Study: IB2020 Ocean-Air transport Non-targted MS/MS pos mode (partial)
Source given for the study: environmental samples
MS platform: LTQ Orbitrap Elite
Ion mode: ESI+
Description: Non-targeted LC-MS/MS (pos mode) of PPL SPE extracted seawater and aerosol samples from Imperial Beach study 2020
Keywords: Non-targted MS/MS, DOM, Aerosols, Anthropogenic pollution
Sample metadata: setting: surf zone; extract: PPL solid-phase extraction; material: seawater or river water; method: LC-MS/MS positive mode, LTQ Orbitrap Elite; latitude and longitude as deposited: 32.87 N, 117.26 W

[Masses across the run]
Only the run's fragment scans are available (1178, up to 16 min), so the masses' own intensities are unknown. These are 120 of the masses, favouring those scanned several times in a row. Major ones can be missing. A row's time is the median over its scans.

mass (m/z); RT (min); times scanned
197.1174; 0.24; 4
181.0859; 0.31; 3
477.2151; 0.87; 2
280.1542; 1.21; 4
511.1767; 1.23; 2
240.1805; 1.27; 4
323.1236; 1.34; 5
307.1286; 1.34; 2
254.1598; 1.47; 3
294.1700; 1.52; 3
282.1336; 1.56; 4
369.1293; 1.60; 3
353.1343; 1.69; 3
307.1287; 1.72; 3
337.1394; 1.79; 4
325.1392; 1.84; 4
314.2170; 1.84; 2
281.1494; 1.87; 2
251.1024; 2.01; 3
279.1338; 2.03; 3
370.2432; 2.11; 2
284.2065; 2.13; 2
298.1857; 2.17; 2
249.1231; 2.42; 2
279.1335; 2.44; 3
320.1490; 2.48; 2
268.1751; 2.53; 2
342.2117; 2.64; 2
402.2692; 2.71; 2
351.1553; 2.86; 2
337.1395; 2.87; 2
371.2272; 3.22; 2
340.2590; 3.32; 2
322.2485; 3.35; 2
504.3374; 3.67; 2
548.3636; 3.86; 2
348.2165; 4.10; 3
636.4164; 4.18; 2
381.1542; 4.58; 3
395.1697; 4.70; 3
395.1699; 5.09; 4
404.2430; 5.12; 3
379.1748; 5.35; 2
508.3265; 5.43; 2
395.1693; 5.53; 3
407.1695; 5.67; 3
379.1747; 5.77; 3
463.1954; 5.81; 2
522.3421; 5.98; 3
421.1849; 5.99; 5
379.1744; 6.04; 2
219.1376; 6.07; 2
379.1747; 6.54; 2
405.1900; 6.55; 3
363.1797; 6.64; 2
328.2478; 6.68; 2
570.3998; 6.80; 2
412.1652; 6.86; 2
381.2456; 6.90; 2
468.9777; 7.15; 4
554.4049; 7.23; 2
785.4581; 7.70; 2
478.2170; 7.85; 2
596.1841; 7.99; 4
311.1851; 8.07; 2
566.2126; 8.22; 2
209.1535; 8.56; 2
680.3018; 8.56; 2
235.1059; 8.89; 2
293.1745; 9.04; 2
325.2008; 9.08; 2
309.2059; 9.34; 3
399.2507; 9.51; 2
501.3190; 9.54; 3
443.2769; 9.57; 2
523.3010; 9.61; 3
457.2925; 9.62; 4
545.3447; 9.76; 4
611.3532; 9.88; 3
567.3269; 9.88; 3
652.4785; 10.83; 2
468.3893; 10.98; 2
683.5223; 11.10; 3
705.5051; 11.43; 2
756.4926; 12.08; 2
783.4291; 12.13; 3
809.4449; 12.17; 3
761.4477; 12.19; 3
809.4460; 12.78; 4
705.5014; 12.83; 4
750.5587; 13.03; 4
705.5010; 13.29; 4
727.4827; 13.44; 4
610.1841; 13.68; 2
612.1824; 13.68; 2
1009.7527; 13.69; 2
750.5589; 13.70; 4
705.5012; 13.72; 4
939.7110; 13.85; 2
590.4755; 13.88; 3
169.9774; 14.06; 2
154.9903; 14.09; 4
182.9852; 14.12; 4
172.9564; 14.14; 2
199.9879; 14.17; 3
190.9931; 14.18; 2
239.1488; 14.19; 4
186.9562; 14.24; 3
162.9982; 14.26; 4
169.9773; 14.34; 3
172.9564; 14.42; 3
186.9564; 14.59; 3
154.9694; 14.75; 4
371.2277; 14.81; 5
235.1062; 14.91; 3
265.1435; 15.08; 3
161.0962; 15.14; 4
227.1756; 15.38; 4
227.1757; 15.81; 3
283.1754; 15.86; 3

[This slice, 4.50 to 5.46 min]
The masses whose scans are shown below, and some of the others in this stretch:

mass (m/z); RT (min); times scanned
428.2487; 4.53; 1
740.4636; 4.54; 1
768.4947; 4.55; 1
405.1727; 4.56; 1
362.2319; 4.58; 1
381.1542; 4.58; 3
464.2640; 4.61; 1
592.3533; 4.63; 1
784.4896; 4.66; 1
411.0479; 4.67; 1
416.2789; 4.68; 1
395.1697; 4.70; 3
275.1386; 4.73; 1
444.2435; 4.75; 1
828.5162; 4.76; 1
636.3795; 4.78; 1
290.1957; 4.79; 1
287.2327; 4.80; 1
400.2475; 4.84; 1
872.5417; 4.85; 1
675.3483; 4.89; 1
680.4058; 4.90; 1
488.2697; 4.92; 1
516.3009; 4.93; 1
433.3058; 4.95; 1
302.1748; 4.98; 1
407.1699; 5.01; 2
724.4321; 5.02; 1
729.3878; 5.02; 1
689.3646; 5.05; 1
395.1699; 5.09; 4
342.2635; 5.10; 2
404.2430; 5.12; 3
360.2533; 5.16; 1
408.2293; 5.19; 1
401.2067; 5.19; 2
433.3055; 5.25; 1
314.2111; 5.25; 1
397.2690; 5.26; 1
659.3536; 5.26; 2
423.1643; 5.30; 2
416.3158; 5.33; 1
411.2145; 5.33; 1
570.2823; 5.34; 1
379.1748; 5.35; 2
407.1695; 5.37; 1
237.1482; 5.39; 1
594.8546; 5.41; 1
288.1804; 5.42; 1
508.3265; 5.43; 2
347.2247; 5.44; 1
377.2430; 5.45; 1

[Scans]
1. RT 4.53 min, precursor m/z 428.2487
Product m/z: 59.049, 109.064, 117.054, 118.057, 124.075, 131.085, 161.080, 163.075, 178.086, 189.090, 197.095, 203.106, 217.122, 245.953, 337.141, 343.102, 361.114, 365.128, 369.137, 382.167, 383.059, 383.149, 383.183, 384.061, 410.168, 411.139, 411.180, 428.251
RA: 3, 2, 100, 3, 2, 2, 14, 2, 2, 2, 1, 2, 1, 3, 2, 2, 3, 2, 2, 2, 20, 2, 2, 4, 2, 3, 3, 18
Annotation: C18H38NO10+; most likely C18H34O10 as [M+NH4]+. No structure assigned. This scan alone may not settle the call. Confidence 0.77.
Annotated peaks: 117.054 C5H9O3+ | 161.080 C7H13O4+ | 428.251 precursor
Ranked candidates for C18H34O10 [M+NH4]+: 31% CCOC(=O)CCOCCOCCOCCOCCOCCOCC(=O)OC | 69% other

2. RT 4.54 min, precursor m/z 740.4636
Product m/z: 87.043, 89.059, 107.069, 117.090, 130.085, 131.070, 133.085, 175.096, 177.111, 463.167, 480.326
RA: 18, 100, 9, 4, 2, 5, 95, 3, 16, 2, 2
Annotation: [M+NH4]+ of C32H66O17, probably HO-PEG16-OH, OCCOCCOCCOCCOCCOCCOCCOCCOCCOCCOCCOCCOCCOCCOCCOCCO. Confidence 0.84. Likely class: Organooxygen compounds.
Annotated peaks: 87.043 C4H7O2+ | 89.059 C4H9O2+ (piece *CCOCCO) | 107.069 C4H11O3+ (piece *OCCOCCO) | 117.090 C6H13O2+ | 131.070 C6H11O3+ | 133.085 C6H13O3+ (piece *CCOCCOCCO) | 177.111 C8H17O4+ (piece *CCOCCOCCOCCO)
Ranked candidates for C32H66O17 [M+NH4]+: 84% HO-PEG16-OH, OCCOCCOCCOCCOCCOCCOCCOCCOCCOCCOCCOCCOCCOCCOCCOCCO | 16% other

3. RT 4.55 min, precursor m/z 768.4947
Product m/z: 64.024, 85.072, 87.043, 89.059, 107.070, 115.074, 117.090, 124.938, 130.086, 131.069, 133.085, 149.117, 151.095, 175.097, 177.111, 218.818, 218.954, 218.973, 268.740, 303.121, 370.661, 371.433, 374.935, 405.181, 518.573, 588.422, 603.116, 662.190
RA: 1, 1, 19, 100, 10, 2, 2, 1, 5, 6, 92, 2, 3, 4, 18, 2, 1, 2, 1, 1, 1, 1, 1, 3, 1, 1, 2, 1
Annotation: C34H74NO17+; most likely C34H70O17 as [M+NH4]+. No structure assigned. Confidence 0.89.
Annotated peaks: 87.043 C4H7O2+ | 89.059 C4H9O2+ | 107.070 C4H11O3+ | 131.069 C6H11O3+ | 133.085 C6H13O3+ | 175.097 C8H15O4+ | 177.111 C8H17O4+
Ranked candidates for C34H70O17 [M+NH4]+: 7% CCC(CO)(COCCOCCOCCOCCOCCOCCOCCO)COCCOCCOCCOCCOCCOCCOCCO (in silico) | 4% CCC(COCCOCCOCCOCCO)(COCCOCCOCCOCCOCCO)COCCOCCOCCOCCOCCO (in silico) | 89% other

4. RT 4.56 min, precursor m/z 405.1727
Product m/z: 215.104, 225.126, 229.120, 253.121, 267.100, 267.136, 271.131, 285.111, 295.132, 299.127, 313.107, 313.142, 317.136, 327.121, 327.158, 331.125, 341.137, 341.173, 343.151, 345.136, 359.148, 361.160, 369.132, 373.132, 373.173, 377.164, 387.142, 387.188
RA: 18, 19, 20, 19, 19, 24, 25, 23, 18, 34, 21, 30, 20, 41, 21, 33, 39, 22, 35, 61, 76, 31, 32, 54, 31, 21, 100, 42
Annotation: Likely metal adduct ion. Confidence 0.66.

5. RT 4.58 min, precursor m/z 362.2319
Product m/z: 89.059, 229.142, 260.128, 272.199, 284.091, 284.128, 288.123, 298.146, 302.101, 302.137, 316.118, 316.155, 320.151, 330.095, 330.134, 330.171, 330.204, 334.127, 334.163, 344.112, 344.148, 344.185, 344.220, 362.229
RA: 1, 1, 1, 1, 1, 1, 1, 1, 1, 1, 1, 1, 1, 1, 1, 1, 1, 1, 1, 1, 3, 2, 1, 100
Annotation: Best ion formula, uncertain: C21H32NO4+. This scan alone may not settle the call.

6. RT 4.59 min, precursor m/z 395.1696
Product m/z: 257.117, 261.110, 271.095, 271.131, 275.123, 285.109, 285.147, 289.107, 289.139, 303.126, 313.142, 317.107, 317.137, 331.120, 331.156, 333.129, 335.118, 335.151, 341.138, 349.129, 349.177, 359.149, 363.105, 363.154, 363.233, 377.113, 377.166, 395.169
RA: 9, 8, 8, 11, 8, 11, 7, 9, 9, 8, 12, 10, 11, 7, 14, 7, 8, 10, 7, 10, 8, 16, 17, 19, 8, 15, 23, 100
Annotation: C20H27O8+; most likely C20H26O8 as [M+H]+. No structure assigned.

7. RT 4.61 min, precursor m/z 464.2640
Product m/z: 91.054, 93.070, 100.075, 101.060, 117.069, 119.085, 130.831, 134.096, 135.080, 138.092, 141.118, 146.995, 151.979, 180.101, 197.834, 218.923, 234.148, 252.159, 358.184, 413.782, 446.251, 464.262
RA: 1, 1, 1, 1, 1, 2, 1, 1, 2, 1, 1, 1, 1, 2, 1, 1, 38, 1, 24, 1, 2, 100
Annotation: Best ion formula, uncertain: C25H38NO7+. Confidence 0.54.
Annotated peaks: 119.085 C9H11+ | 135.080 C9H11O+ | 180.101 C10H14NO2+ | 234.148 C14H20NO2+ | 358.184 C17H28NO7+ | 446.251 C25H36NO6+ | 464.262 precursor

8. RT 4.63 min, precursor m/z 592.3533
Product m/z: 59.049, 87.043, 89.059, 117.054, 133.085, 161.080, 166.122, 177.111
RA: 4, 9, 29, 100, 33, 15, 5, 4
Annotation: [M+NH4]+ of C25H50O14, probably COC(=O)COCCOCCOCCOCCOCCOCCOCCOCCOCCOCCOCCO. Confidence 0.74.
Annotated peaks: 87.043 C4H7O2+ | 89.059 C4H9O2+ (piece *CCOCCO) | 117.054 C5H9O3+ | 133.085 C6H13O3+ (piece *CCOCCOCCO) | 161.080 C7H13O4+ | 166.122 C10H16NO+ | 177.111 C8H17O4+ (piece *CCOCCOCCOCCO)
Ranked candidates for C25H50O14 [M+NH4]+: 74% COC(=O)COCCOCCOCCOCCOCCOCCOCCOCCOCCOCCOCCO | 26% other

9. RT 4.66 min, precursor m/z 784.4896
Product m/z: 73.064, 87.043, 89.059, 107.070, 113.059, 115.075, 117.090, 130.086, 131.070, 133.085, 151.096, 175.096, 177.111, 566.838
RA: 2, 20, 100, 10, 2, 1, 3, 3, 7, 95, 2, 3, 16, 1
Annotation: [M+NH4]+ of C34H70O18, probably HO-PEG17-OH, OCCOCCOCCOCCOCCOCCOCCOCCOCCOCCOCCOCCOCCOCCOCCOCCOCCO. Confidence 0.87. Likely class: Organooxygen compounds.
Annotated peaks: 87.043 C4H7O2+ | 89.059 C4H9O2+ (piece *CCOCCO) | 107.070 C4H11O3+ (piece *OCCOCCO) | 131.070 C6H11O3+ | 133.085 C6H13O3+ (piece *CCOCCOCCO) | 177.111 C8H17O4+ (piece *CCOCCOCCOCCO)
Ranked candidates for C34H70O18 [M+NH4]+: 87% HO-PEG17-OH, OCCOCCOCCOCCOCCOCCOCCOCCOCCOCCOCCOCCOCCOCCOCCOCCOCCO | 13% other

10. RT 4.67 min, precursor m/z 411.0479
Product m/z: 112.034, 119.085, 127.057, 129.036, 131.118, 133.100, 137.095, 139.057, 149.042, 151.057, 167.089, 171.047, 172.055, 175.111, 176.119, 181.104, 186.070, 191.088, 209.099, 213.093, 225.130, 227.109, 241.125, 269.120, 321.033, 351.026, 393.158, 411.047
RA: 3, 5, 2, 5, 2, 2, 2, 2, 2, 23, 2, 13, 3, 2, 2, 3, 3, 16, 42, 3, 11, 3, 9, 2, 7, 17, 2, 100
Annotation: Mass differences fit C2H4O2 to 351.026. By mass alone: 119.085 C9H11+. Ranked ion formulas (unconfirmed): C16H20BrN4O2S+, score 0.28.

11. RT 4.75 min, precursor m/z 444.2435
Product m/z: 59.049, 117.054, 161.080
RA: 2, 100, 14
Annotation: C18H38NO11+; most likely C18H34O11 as [M+NH4]+. No structure assigned. Confidence 0.98.
Annotated peaks: 117.054 C5H9O3+ | 161.080 C7H13O4+
Ranked candidates for C18H34O11 [M+NH4]+: 46% COC(=O)COCCOCCOCCOCCOCCOCCOCC(=O)OC | 5% O=C(O)CCOCCOCCOCCOCCOCCOCCOCCC(=O)O | 49% other

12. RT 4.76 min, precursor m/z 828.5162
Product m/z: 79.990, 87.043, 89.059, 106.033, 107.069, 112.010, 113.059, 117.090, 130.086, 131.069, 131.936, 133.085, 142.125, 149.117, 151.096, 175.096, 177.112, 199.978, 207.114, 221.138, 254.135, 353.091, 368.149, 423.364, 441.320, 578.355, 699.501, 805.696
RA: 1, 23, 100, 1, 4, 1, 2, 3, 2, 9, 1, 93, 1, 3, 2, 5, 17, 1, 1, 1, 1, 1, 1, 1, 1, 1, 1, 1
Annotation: [M+NH4]+ of C36H74O19; best candidate, uncertain: OCCOCCOCCOCCOCCOCCOCCOCCOCCOCCOCCOCCOCCOCCOCCOCCOCCOCCO. Confidence 0.70.
Annotated peaks: 87.043 C4H7O2+ | 89.059 C4H9O2+ | 107.069 C4H11O3+ | 131.069 C6H11O3+ | 133.085 C6H13O3+ | 175.096 C8H15O4+ | 177.112 C8H17O4+
Ranked candidates for C36H74O19 [M+NH4]+: 70% OCCOCCOCCOCCOCCOCCOCCOCCOCCOCCOCCOCCOCCOCCOCCOCCOCCOCCO | 30% other

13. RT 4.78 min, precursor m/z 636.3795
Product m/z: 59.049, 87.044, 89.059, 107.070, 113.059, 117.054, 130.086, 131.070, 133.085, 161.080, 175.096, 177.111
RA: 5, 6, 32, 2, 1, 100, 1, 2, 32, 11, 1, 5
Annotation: [M+NH4]+ of C27H54O15, probably COC(=O)COCCOCCOCCOCCOCCOCCOCCOCCOCCOCCOCCOCCO. Confidence 0.74.
Annotated peaks: 59.049 C3H7O+ | 87.044 C4H7O2+ | 89.059 C4H9O2+ (piece *CCOCCO) | 117.054 C5H9O3+ | 133.085 C6H13O3+ (piece *CCOCCOCCO) | 161.080 C7H13O4+ | 177.111 C8H17O4+ (piece *CCOCCOCCOCCO)
Ranked candidates for C27H54O15 [M+NH4]+: 74% COC(=O)COCCOCCOCCOCCOCCOCCOCCOCCOCCOCCOCCOCCO | 6% O=C(O)CCOCCOCCOCCOCCOCCOCCOCCOCCOCCOCCOCCOCCO | 20% other

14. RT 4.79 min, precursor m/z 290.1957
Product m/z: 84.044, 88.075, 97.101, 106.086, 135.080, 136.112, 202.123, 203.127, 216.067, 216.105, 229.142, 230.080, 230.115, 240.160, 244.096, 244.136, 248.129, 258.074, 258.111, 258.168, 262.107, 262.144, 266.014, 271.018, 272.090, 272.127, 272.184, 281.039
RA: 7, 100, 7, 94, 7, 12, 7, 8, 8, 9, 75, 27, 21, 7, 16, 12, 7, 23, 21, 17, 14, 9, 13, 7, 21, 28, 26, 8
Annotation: C14H28NO5+; most likely C14H27NO5 as [M+H]+. No structure assigned. Confidence 0.99.
Annotated peaks: 84.044 C4H6NO+ | 88.075 C4H10NO+ | 97.101 C7H13+ | 106.086 C4H12NO2+ | 135.080 C9H11O+ | 136.112 C9H14N+ | 202.123 C13H16NO+ | 203.127 C10H19O4+ | 229.142 C12H21O4+ | 258.168 C13H24NO4+ | 272.184 C14H26NO4+
Ranked candidates for C14H27NO5 [M+H]+: 11% O=C(O)CCCCCCCCC(=O)OCCNCCO (in silico) | 4% 10-[bis(2-hydroxyethyl)amino]-10-oxodecanoic acid, O=C(O)CCCCCCCCC(=O)N(CCO)CCO (in silico) | 85% other

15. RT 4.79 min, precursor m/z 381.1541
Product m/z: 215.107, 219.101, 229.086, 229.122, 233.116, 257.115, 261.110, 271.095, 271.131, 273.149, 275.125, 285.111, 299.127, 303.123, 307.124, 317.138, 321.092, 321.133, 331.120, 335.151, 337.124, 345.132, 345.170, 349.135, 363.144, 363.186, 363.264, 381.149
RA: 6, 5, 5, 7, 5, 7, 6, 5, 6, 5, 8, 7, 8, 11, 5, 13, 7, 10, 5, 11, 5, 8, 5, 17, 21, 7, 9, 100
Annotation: Mass differences fit 2 H2O to 345.132, C2H4O2 to 321.133, C6H10O5 to 219.101.

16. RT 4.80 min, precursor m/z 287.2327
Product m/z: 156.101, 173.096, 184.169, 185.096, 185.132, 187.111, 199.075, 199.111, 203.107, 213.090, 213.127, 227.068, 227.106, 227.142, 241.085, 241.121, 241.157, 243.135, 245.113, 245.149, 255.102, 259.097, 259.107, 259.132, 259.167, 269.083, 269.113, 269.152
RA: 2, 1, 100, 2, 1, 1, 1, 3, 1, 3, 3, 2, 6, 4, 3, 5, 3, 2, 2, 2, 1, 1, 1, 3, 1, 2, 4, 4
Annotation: Best ion formula, uncertain: C15H31N2O3+. Confidence 0.67.
Annotated peaks: 184.169 C11H22NO+
Ranked candidates for C15H30N2O3 [M+H]+: 49% carboxymethyl-dimethyl-[3-(octanoylamino)propyl]azanium, CCCCCCCC(=O)NCCC[N+](C)(C)CC(=O)[O-] | 51% other

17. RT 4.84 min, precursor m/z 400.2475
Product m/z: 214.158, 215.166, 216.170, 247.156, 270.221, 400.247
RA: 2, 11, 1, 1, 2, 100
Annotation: Best ion formula, uncertain: C24H34NO4+. This scan alone may not settle the call. Confidence 0.79.
Annotated peaks: 214.158 C15H20N+ | 215.166 C15H21N+• | 270.221 C19H28N+ | 400.247 precursor

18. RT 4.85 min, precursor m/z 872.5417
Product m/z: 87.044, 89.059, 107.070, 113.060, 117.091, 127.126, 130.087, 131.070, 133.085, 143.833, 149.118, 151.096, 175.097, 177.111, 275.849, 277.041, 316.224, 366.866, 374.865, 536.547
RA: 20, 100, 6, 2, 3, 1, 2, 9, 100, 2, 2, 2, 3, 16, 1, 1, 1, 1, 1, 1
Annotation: [M+NH4]+ of C38H78O20, probably OCCOCCOCCOCCOCCOCCOCCOCCOCCOCCOCCOCCOCCOCCOCCOCCOCCOCCOCCO. Confidence 0.73.
Annotated peaks: 87.044 C4H7O2+ | 89.059 C4H9O2+ (piece *CCOCCO) | 107.070 C4H11O3+ (piece *OCCOCCO) | 131.070 C6H11O3+ | 133.085 C6H13O3+ (piece *CCOCCOCCO) | 177.111 C8H17O4+ (piece *CCOCCOCCOCCO)
Ranked candidates for C38H78O20 [M+NH4]+: 73% OCCOCCOCCOCCOCCOCCOCCOCCOCCOCCOCCOCCOCCOCCOCCOCCOCCOCCOCCO | 27% other

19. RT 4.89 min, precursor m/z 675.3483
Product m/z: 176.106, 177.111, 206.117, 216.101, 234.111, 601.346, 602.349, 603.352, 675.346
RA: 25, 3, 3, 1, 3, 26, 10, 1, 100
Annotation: Mass differences fit C2H2O3 to 601.346. Ranked ion formulas (unconfirmed): C36H55N2O6S2+, score 0.09.

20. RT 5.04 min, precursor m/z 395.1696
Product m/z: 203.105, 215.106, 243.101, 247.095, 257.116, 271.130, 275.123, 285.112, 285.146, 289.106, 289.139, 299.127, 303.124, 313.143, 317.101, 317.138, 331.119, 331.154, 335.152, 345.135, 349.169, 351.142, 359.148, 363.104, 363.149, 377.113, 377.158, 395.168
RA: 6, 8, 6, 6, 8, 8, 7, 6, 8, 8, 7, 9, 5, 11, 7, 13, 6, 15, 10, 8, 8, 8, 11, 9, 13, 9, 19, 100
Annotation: C20H27O8+; most likely C20H26O8 as [M+H]+. No structure assigned. Confidence 0.91.
Annotated peaks: 203.105 C13H15O2+ | 215.106 C14H15O2+ | 243.101 C15H15O3+ | 247.095 C14H15O4+ | 257.116 C16H17O3+ | 285.112 C17H17O4+ | 289.106 C16H17O5+ | 299.127 C18H19O4+ | 313.143 C19H21O4+ | 317.101 C17H17O6+ | 317.138 C18H21O5+ | 351.142 C18H23O7+ | 359.148 C20H23O6+ | 377.158 C20H25O7+ | 395.168 precursor

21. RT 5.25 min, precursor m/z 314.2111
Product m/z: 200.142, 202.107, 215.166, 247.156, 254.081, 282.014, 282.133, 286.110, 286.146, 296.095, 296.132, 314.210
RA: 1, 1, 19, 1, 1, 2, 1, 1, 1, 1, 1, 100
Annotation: Best ion formula, uncertain: C20H28NO2+. Confidence 0.64.
Annotated peaks: 200.142 C14H18N+ | 215.166 C15H21N+• | 314.210 precursor

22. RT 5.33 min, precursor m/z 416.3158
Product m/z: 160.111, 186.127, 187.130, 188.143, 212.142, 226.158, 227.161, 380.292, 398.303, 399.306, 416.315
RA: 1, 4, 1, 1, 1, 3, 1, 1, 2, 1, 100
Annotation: The ion is C26H42NO3+. Confidence 1.00.
Annotated peaks: 160.111 C11H14N+ | 186.127 C13H16N+ | 188.143 C13H18N+ | 212.142 C15H18N+ | 226.158 C16H20N+ | 380.292 C26H38NO+ | 398.303 C26H40NO2+ | 416.315 precursor

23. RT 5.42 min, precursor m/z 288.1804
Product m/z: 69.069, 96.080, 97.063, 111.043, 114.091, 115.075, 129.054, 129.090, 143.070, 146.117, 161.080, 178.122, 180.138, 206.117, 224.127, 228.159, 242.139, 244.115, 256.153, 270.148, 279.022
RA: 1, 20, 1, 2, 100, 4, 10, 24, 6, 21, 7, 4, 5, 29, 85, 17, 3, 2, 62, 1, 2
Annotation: C14H26NO5+; most likely C14H25NO5 as [M+H]+. No structure assigned. Confidence 1.00. Likely class: Fatty Acyls.
Annotated peaks: 96.080 C6H10N+ | 114.091 C6H12NO+ | 129.054 C6H9O3+ | 129.090 C7H13O2+ | 143.070 C7H11O3+ | 146.117 C7H16NO2+ | 161.080 C7H13O4+ | 180.138 C11H18NO+ | 206.117 C12H16NO2+ | 224.127 C12H18NO3+ | 228.159 C12H22NO3+ | 256.153 C13H22NO4+
Ranked candidates for C14H25NO5 [M+H]+: 10% COC(=O)CCCCCNC(=O)CCCCCC(=O)O (in silico) | 5% COC(=O)CCCCCNC(=O)CCCCC(=O)OC (in silico) | 85% other

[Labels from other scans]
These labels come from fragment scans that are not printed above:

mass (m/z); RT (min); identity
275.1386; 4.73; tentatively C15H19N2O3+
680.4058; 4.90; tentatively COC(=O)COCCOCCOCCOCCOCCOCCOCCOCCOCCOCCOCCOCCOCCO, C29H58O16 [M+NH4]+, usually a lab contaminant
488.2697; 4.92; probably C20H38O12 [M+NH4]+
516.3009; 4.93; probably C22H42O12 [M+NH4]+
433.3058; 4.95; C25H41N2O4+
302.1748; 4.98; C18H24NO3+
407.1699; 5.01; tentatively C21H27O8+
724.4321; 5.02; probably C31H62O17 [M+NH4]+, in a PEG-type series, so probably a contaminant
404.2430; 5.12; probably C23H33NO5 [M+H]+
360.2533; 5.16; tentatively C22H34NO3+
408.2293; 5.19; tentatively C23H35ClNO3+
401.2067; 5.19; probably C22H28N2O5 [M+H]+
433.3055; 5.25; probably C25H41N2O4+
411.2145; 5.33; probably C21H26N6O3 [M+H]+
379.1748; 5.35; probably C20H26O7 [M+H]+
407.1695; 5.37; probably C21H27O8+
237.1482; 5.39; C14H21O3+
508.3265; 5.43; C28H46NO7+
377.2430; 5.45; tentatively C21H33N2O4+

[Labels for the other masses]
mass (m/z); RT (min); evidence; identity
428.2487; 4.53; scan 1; probably C18H34O10 [M+NH4]+
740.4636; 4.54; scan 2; likely HO-PEG16-OH, C32H66O17 [M+NH4]+, usually a lab contaminant
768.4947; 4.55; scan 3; probably C34H70O17 [M+NH4]+, in a PEG-type series, so probably a contaminant
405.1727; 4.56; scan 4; probably a metal adduct ion
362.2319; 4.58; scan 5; tentatively C21H32NO4+
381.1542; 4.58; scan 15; no label
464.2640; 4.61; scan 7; tentatively C25H38NO7+
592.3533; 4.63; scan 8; likely COC(=O)COCCOCCOCCOCCOCCOCCOCCOCCOCCOCCOCCO, C25H50O14 [M+NH4]+, usually a lab contaminant
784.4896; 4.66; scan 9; likely HO-PEG17-OH, C34H70O18 [M+NH4]+, usually a lab contaminant
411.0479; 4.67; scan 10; no label
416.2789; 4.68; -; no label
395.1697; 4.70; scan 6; probably C20H26O8 [M+H]+
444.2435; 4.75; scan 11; probably C18H34O11 [M+NH4]+
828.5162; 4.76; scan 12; tentatively OCCOCCOCCOCCOCCOCCOCCOCCOCCOCCOCCOCCOCCOCCOCCOCCOCCOCCO, C36H74O19 [M+NH4]+, usually a lab contaminant
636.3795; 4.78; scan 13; likely COC(=O)COCCOCCOCCOCCOCCOCCOCCOCCOCCOCCOCCOCCO, C27H54O15 [M+NH4]+, usually a lab contaminant
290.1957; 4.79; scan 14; probably C14H27NO5 [M+H]+
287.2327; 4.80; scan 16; tentatively C15H31N2O3+
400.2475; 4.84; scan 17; tentatively C24H34NO4+
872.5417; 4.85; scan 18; likely OCCOCCOCCOCCOCCOCCOCCOCCOCCOCCOCCOCCOCCOCCOCCOCCOCCOCCOCCO, C38H78O20 [M+NH4]+, usually a lab contaminant
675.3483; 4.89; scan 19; no label
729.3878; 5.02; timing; probably [M+Na]+ of the molecule that gives 724.4321 (C31H62O17), in a PEG-type series, so probably a contaminant
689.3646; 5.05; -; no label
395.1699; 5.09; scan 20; probably C20H26O8 [M+H]+
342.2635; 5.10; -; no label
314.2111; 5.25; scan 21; tentatively C20H28NO2+
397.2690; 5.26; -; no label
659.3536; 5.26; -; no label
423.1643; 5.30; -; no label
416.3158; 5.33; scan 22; C26H42NO3+
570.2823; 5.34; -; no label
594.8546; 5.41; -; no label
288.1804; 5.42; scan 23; probably C14H25NO5 [M+H]+
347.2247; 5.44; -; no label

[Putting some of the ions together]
- At 5.02 min, 2 masses probably come from one molecule, C31H62O17, in a PEG-type series, so probably a contaminant: 724.4321 [M+NH4]+ and 729.3878 [M+Na]+.